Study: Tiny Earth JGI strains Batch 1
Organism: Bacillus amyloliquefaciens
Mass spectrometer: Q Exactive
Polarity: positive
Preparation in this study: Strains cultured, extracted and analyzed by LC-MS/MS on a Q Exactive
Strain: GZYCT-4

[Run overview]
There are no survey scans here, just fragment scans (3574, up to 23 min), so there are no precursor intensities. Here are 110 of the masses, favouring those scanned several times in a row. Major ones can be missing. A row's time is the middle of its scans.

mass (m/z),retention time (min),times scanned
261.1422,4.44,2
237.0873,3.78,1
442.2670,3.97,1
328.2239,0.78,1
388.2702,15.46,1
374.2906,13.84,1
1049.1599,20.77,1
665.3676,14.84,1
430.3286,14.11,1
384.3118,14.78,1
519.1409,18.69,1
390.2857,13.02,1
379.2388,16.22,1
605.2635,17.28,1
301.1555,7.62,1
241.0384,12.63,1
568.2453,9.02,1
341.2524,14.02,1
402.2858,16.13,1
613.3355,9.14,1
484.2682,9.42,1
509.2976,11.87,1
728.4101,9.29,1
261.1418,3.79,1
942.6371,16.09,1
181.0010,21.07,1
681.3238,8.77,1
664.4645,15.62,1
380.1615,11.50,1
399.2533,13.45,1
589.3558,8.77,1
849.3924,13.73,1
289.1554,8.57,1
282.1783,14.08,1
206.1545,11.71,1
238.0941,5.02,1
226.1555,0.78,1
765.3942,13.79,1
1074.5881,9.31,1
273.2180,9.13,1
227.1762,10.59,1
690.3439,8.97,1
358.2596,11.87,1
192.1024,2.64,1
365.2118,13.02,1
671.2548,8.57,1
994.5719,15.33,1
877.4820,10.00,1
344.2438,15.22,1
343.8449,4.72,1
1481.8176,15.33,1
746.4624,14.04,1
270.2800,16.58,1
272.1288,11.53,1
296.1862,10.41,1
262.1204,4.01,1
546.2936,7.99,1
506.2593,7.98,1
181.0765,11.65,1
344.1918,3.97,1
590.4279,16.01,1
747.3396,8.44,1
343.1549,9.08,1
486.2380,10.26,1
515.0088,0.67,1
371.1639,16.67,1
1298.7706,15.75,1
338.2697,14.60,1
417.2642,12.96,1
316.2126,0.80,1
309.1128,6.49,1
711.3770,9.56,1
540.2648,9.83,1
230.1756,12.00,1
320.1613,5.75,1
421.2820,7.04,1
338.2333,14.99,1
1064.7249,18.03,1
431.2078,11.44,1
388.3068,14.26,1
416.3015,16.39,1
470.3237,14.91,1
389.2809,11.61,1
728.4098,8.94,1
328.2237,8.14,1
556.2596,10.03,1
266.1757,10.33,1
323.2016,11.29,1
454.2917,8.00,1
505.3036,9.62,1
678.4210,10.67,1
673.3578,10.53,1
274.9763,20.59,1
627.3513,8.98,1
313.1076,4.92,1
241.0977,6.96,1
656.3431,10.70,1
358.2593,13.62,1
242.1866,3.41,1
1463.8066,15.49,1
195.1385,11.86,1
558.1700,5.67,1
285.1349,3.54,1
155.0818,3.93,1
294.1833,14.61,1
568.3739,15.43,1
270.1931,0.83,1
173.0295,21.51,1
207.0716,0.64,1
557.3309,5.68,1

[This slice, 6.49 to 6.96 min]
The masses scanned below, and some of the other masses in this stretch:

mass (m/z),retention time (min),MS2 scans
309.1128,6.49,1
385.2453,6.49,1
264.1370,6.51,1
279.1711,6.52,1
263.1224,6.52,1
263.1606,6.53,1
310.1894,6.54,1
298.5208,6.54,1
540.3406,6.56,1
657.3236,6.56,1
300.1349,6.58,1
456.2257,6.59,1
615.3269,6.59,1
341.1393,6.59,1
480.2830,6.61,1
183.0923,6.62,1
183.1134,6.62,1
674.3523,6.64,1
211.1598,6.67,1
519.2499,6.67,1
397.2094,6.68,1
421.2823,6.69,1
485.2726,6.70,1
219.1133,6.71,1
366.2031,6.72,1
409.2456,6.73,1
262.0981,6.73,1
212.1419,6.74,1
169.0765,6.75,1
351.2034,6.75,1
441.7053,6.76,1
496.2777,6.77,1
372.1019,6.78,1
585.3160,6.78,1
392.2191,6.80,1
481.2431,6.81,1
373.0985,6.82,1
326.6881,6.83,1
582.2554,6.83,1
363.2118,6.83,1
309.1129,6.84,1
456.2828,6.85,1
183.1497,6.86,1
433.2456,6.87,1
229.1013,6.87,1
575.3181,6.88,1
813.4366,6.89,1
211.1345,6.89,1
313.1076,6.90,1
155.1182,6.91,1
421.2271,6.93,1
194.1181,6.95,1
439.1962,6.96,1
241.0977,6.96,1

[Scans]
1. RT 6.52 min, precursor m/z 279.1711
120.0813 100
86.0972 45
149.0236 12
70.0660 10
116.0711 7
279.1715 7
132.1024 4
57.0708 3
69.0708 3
[M+H]+ of C15H22N2O3; a weak lead is H-Leu-Phe-OH, CC(C)CC(N)C(=O)NC(Cc1ccccc1)C(=O)O or something close to it. Estimated probability 0.68. Likely class: Carboxylic acids and derivatives.
Assigned peaks:
279.1715 = C15H23N2O3+ precursor
149.0236 = C8H5O3+
132.1024 = C6H14NO2+
120.0813 = C8H10N+
116.0711 = C5H10NO2+
86.0972 = C5H12N+
70.0660 = C4H8N+
Ranked candidates for C15H22N2O3 [M+H]+:
H-Leu-Phe-OH, CC(C)CC(N)C(=O)NC(Cc1ccccc1)C(=O)O: 0.15
Phenylalanylisoleucine, CCC(C)C(NC(=O)C(N)Cc1ccccc1)C(=O)O: 0.11
H-Ile-Phe, CCC(C)C(N)C(=O)NC(Cc1ccccc1)C(=O)O: 0.08
H-Phe-Leu-OH, CC(C)CC(NC(=O)C(N)Cc1ccccc1)C(=O)O: 0.03
not listed: 0.63

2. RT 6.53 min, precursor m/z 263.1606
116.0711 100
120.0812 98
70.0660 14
Ion formula probably C11H23N2O5+. This spectrum alone may not be enough to confirm it. Estimated probability 0.54.
Assigned peaks:
120.0812 = C8H10N+
116.0711 = C5H10NO2+
70.0660 = C4H8N+

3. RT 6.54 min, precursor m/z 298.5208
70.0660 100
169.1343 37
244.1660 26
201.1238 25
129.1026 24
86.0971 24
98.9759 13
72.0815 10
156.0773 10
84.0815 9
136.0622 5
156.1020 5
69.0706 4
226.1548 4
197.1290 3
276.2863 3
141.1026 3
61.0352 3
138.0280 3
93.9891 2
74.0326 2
By mass alone: 86.0971 C5H12N+, 84.0815 C5H10N+, 72.0815 C4H10N+. No formula scored well. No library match.

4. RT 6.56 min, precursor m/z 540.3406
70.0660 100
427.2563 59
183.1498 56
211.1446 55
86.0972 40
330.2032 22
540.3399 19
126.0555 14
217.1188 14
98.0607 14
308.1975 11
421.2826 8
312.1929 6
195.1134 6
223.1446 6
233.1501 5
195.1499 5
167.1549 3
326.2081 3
Likely formula C26H45N5O7 ([M+H]+, ion C26H46N5O7+). Estimated probability 0.99.
Assigned peaks:
540.3399 = C26H46N5O7+ precursor
427.2563 = C20H35N4O6+
421.2826 = C22H37N4O4+
330.2032 = C15H28N3O5+
312.1929 = C15H26N3O4+
308.1975 = C16H26N3O3+
233.1501 = C10H21N2O4+
223.1446 = C12H19N2O2+
217.1188 = C9H17N2O4+
211.1446 = C11H19N2O2+
195.1499 = C11H19N2O+
195.1134 = C10H15N2O2+
183.1498 = C10H19N2O+
126.0555 = C6H8NO2+
98.0607 = C5H8NO+
86.0972 = C5H12N+
70.0660 = C4H8N+
Ranked candidates for C26H45N5O7 [M+H]+:
CCC(C)C(N)C(=O)N1CCCC1C(=O)N1CCCC1C(=O)NC(CC(C)C)C(=O)NC(C(=O)O)C(C)O: 0.08
CCC(C)C(N)C(=O)N1CCCC1C(=O)N1CCCC1C(=O)NC(C(=O)NC(C(=O)O)C(C)O)C(C)CC (in silico): 0.05
not listed: 0.87

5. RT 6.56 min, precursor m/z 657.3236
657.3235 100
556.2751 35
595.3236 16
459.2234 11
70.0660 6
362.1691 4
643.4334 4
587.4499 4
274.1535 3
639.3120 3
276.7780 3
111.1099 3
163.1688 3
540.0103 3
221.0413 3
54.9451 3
Likely formula C30H46N6O9 ([M+Na]+, ion C30H46N6NaO9+). Estimated probability 0.86.
Assigned peaks:
657.3235 = C30H46N6NaO9+ precursor
639.3120 = C30H44N6NaO8+ (loss of H2O)
595.3236 = C29H44N6NaO6+ (loss of CH2O3)
556.2751 = C26H39N5NaO7+
459.2234 = C21H32N4NaO6+
274.1535 = C13H21N3NaO2+
221.0413 = C6H9N2O7+
70.0660 = C4H8N+

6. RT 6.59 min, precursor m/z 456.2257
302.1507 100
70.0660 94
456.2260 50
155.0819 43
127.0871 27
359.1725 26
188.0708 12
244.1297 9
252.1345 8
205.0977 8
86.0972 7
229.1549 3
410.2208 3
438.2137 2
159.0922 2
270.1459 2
Likely formula C23H29N5O5 ([M+H]+, ion C23H30N5O5+). Estimated probability 0.99.
Assigned peaks:
456.2260 = C23H30N5O5+ precursor
359.1725 = C18H23N4O4+ (loss of C5H7NO)
302.1507 = C16H20N3O3+
252.1345 = C12H18N3O3+
244.1297 = C10H18N3O4+
205.0977 = C11H13N2O2+
188.0708 = C11H10NO2+
155.0819 = C7H11N2O2+
127.0871 = C6H11N2O+
86.0972 = C5H12N+
70.0660 = C4H8N+
Ranked candidates for C23H29N5O5 [M+H]+:
O=C(O)C(Cc1c[nH]c2ccccc12)NC(=O)C1CCCN1C(=O)CNC(=O)C1CCCN1 (in silico): 0.13
not listed: 0.87

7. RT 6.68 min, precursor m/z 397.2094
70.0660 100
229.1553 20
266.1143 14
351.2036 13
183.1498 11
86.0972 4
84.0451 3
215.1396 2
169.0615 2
Likely formula C18H28N4O6 ([M+H]+, ion C18H29N4O6+). Estimated probability 0.91.
Assigned peaks:
351.2036 = C17H27N4O4+ (loss of CH2O2)
266.1143 = C12H16N3O4+
229.1553 = C11H21N2O3+
183.1498 = C10H19N2O+
70.0660 = C4H8N+
Ranked candidates for C18H28N4O6 [M+H]+:
CCC(C)C(NC(=O)C1CCCN1C(=O)CNC(=O)C1CCC(=O)N1)C(=O)O (in silico): 0.11
CC(C)CC(NC(=O)C1CCCN1C(=O)CNC(=O)C1CCC(=O)N1)C(=O)O (in silico): 0.03
not listed: 0.86

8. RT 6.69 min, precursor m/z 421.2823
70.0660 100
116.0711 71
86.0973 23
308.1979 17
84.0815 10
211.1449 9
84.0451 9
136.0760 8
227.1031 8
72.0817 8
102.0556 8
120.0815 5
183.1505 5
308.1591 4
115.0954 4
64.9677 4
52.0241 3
Composition C22H37N4O4+; not identified further. This ion alone may not settle the call. Estimated probability 0.93.
Assigned peaks:
308.1979 = C16H26N3O3+
227.1031 = C10H15N2O4+
211.1449 = C11H19N2O2+
183.1505 = C10H19N2O+
136.0760 = C8H10NO+
120.0815 = C8H10N+
116.0711 = C5H10NO2+
102.0556 = C4H8NO2+
86.0973 = C5H12N+
84.0815 = C5H10N+
84.0451 = C4H6NO+
72.0817 = C4H10N+
70.0660 = C4H8N+

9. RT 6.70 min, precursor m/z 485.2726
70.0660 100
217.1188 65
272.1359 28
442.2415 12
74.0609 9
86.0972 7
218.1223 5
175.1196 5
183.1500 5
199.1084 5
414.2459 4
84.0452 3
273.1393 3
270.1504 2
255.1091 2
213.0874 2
Ion formula probably C21H37N6O7+. This spectrum alone may not be enough to confirm it. Estimated probability 0.65.
Assigned peaks:
272.1359 = C10H18N5O4+
217.1188 = C9H17N2O4+
199.1084 = C9H15N2O3+
183.1500 = C10H19N2O+
175.1196 = C6H15N4O2+
86.0972 = C5H12N+
74.0609 = C3H8NO+
70.0660 = C4H8N+

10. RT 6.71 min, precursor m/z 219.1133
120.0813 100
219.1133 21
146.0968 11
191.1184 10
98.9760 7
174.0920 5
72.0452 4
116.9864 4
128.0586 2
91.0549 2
Composition C12H15N2O2+; not identified further. Estimated probability 1.00.
Assigned peaks:
219.1133 = C12H15N2O2+ precursor
191.1184 = C11H15N2O+ (loss of CO)
174.0920 = C11H12NO+ (loss of CH3NO)
146.0968 = C10H12N+ (loss of C2H3NO2)
120.0813 = C8H10N+ (loss of C4H5NO2)
Ranked candidates for C12H14N2O2 [M+H]+:
Cyclo(L-Phe-Ala), CC1NC(=O)C(Cc2ccccc2)NC1=O: 0.46
not listed: 0.54

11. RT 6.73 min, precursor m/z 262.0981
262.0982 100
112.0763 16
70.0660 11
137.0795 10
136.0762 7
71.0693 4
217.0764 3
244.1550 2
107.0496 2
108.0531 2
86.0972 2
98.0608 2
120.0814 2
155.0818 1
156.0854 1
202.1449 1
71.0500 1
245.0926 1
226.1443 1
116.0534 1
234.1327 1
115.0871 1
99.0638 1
Precursor loses CH3NO to 217.0764. By mass alone: 155.0818 C7H11N2O2+, 136.0762 C8H10NO+, 120.0814 C8H10N+, 107.0496 C7H7O+, 98.0608 C5H8NO+. No formula scored well. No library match.

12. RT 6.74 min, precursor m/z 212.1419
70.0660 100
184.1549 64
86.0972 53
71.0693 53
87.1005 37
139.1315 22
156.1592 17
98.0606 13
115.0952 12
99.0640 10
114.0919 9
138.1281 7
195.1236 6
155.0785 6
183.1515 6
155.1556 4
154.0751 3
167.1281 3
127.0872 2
By mass alone: 138.1281 C9H16N+, 114.0919 C6H12NO+, 98.0606 C5H8NO+, 86.0972 C5H12N+. No formula scored well. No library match.

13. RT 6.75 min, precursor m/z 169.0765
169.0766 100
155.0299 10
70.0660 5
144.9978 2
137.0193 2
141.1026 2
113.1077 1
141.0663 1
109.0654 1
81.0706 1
No formula scored well. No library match.

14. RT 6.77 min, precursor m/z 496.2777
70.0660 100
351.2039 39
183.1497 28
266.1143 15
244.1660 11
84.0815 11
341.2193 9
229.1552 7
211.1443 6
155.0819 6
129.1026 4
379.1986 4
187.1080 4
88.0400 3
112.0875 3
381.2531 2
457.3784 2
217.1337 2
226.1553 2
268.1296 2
Likely formula C23H37N5O7 ([M+H]+, ion C23H38N5O7+). Estimated probability 0.89.
Assigned peaks:
351.2039 = C17H27N4O4+
341.2193 = C16H29N4O4+
266.1143 = C12H16N3O4+
244.1660 = C11H22N3O3+
229.1552 = C11H21N2O3+
211.1443 = C11H19N2O2+
183.1497 = C10H19N2O+
155.0819 = C7H11N2O2+
129.1026 = C6H13N2O+
84.0815 = C5H10N+
70.0660 = C4H8N+
Ranked candidates for C23H37N5O7 [M+H]+:
CCC(C)C(NC(=O)C1CCCN1C(=O)CNC(=O)C1CCC(=O)N1)C(=O)NC(C(=O)O)C(C)C (in silico): 0.08
CC(C)CC(NC(=O)C1CCCN1C(=O)CNC(=O)C1CCC(=O)N1)C(=O)NC(C(=O)O)C(C)C (in silico): 0.06
not listed: 0.86

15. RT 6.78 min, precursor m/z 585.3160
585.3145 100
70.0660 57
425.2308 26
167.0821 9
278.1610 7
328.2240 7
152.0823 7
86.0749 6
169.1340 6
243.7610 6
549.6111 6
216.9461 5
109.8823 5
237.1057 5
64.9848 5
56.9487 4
By mass alone: 169.1340 C9H17N2O+, 167.0821 C8H11N2O2+, 152.0823 C7H10N3O+. No formula scored well. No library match.

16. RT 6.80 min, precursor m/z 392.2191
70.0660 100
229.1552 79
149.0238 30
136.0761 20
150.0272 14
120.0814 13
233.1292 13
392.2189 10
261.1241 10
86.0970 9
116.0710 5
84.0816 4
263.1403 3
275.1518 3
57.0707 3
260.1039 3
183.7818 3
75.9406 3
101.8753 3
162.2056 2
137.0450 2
[M+H]+ of C20H29N3O5; a weak lead is Tyr-Pro-Ile, CCC(C)C(NC(=O)C1CCCN1C(=O)C(N)Cc1ccc(O)cc1)C(=O)O or something close to it. Estimated probability 0.52.
Assigned peaks:
392.2189 = C20H30N3O5+ precursor
261.1241 = C14H17N2O3+
233.1292 = C13H17N2O2+
229.1552 = C11H21N2O3+
149.0238 = C8H5O3+
136.0761 = C8H10NO+
120.0814 = C8H10N+
116.0710 = C5H10NO2+
86.0970 = C5H12N+
70.0660 = C4H8N+
Ranked candidates for C20H29N3O5 [M+H]+:
Tyr-Pro-Ile, CCC(C)C(NC(=O)C1CCCN1C(=O)C(N)Cc1ccc(O)cc1)C(=O)O: 0.18
Tyr-Pro-Leu, CC(C)CC(NC(=O)C1CCCN1C(=O)C(N)Cc1ccc(O)cc1)C(=O)O: 0.18
not listed: 0.64

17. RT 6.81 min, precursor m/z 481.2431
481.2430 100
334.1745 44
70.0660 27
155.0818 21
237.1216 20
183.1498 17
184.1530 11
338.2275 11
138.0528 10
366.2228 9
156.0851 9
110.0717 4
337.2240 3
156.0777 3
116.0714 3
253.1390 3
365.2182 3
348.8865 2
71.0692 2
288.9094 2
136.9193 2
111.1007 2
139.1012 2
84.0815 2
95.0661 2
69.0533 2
Likely formula C24H34N4O5 ([M+Na]+, ion C24H34N4NaO5+). Estimated probability 0.89. Likely class: Polypeptides. This scan alone may not settle the call.
Assigned peaks:
481.2430 = C24H34N4NaO5+ precursor
365.2182 = C16H30N4NaO4+
337.2240 = C17H29N4O3+
334.1745 = C15H25N3NaO4+
237.1216 = C10H18N2NaO3+
183.1498 = C10H19N2O+
156.0777 = C6H10N3O2+
155.0818 = C7H11N2O2+
138.0528 = C5H9NNaO2+
116.0714 = C5H10NO2+
110.0717 = C5H8N3+
70.0660 = C4H8N+
Ranked candidates for C24H34N4O5 [M+Na]+:
CC(C)C(N)C(=O)N1CCCC1C(=O)N1CCCC1C(=O)NC(Cc1ccccc1)C(=O)O (in silico): 0.18
not listed: 0.82

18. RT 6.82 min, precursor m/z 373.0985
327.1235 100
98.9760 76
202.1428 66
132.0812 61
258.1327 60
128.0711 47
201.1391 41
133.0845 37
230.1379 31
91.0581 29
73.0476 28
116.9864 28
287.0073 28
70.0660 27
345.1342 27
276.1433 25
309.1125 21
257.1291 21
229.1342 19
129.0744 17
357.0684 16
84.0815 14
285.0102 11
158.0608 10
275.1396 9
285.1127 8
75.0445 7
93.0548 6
By mass alone: 132.0812 C9H10N+, 128.0711 C6H10NO2+, 93.0548 C3H9O3+, 84.0815 C5H10N+, 75.0445 C3H7O2+. No formula scored well. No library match.

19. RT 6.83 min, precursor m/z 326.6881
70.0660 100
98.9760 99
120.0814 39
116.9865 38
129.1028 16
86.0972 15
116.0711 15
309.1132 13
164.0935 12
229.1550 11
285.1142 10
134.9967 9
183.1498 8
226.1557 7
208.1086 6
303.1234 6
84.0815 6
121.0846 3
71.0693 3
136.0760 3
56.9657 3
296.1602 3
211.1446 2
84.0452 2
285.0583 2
By mass alone: 120.0814 C8H10N+, 116.0711 C5H10NO2+, 86.0972 C5H12N+, 84.0815 C5H10N+. No formula scored well. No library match.

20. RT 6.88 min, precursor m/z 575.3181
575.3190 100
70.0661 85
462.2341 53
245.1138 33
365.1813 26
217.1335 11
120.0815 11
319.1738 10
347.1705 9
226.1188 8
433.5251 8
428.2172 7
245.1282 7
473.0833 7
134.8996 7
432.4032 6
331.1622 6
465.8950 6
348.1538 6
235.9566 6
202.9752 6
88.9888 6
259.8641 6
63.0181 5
Likely formula C26H44N6O7 ([M+Na]+, ion C26H44N6NaO7+). This ion alone may not settle the call. Estimated probability 0.81.
Assigned peaks:
575.3190 = C26H44N6NaO7+ precursor
462.2341 = C20H33N5NaO6+
428.2172 = C21H31N3NaO5+
365.1813 = C15H26N4NaO5+
347.1705 = C15H24N4NaO4+
331.1622 = C13H23N4O6+
226.1188 = C10H16N3O3+
217.1335 = C13H17N2O+
120.0815 = C8H10N+
70.0661 = C4H8N+

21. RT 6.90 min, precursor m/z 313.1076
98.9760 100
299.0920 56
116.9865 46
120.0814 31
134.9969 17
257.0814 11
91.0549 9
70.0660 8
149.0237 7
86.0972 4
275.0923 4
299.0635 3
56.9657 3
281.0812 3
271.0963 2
By mass alone: 120.0814 C8H10N+, 91.0549 C7H7+. No formula scored well. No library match.

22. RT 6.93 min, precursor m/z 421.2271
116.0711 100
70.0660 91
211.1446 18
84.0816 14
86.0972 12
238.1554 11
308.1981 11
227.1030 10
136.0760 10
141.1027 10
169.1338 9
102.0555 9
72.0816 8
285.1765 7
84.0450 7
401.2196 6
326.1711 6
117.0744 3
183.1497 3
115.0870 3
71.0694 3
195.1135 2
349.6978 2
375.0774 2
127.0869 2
By mass alone: 169.1338 C9H17N2O+, 141.1027 C7H13N2O+, 136.0760 C8H10NO+, 116.0711 C5H10NO2+, 102.0555 C4H8NO2+, 86.0972 C5H12N+, 84.0816 C5H10N+, 84.0450 C4H6NO+, 72.0816 C4H10N+. No formula scored well. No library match.

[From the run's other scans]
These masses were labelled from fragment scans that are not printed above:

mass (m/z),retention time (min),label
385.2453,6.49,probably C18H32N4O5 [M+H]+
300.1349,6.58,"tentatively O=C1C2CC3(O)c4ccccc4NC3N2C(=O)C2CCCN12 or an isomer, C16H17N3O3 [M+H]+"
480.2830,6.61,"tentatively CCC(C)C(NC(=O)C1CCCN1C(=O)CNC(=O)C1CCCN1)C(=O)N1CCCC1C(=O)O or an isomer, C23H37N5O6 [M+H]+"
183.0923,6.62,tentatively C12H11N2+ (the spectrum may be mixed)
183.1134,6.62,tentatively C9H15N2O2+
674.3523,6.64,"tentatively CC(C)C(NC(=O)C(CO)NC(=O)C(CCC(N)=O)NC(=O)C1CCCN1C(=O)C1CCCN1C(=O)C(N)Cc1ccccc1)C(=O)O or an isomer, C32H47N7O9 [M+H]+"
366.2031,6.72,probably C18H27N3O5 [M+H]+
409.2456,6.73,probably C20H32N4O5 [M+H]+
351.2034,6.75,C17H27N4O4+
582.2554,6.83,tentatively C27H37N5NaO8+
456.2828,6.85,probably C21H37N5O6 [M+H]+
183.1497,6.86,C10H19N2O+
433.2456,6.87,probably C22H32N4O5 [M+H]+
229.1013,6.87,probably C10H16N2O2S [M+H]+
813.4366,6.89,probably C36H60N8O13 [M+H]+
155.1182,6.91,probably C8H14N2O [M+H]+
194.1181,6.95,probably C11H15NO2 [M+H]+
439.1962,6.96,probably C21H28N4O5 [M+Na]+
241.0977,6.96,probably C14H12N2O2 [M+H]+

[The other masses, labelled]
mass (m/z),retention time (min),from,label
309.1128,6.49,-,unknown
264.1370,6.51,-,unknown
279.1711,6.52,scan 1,"tentatively H-Leu-Phe-OH or an isomer, C15H22N2O3 [M+H]+"
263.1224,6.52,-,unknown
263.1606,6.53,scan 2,tentatively C11H23N2O5+
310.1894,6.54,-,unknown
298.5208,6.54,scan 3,unknown
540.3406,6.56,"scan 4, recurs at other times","probably C26H45N5O7 [M+H]+ (perhaps background, or a peak's tail)"
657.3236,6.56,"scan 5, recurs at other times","probably C30H46N6O9 [M+Na]+ (perhaps background, or a peak's tail)"
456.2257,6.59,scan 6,probably C23H29N5O5 [M+H]+
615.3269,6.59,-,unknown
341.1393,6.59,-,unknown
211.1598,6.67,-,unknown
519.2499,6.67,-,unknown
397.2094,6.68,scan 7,probably C18H28N4O6 [M+H]+
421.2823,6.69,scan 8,probably C22H37N4O4+
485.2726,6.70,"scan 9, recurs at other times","tentatively C21H37N6O7+ (perhaps background, or a peak's tail)"
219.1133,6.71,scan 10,C12H15N2O2+
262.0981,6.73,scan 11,unknown
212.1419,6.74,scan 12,unknown
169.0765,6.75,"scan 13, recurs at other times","unknown (perhaps background, or a peak's tail)"
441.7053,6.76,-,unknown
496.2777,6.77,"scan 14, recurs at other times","probably C23H37N5O7 [M+H]+ (perhaps background, or a peak's tail)"
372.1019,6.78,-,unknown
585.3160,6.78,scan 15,unknown
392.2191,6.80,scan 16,"tentatively Tyr-Pro-Ile or an isomer, C20H29N3O5 [M+H]+"
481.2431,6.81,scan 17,probably C24H34N4O5 [M+Na]+
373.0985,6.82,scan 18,unknown
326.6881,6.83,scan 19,unknown
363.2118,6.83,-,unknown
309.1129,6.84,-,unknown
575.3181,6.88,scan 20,probably C26H44N6O7 [M+Na]+
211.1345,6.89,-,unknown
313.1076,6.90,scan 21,unknown
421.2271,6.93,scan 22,unknown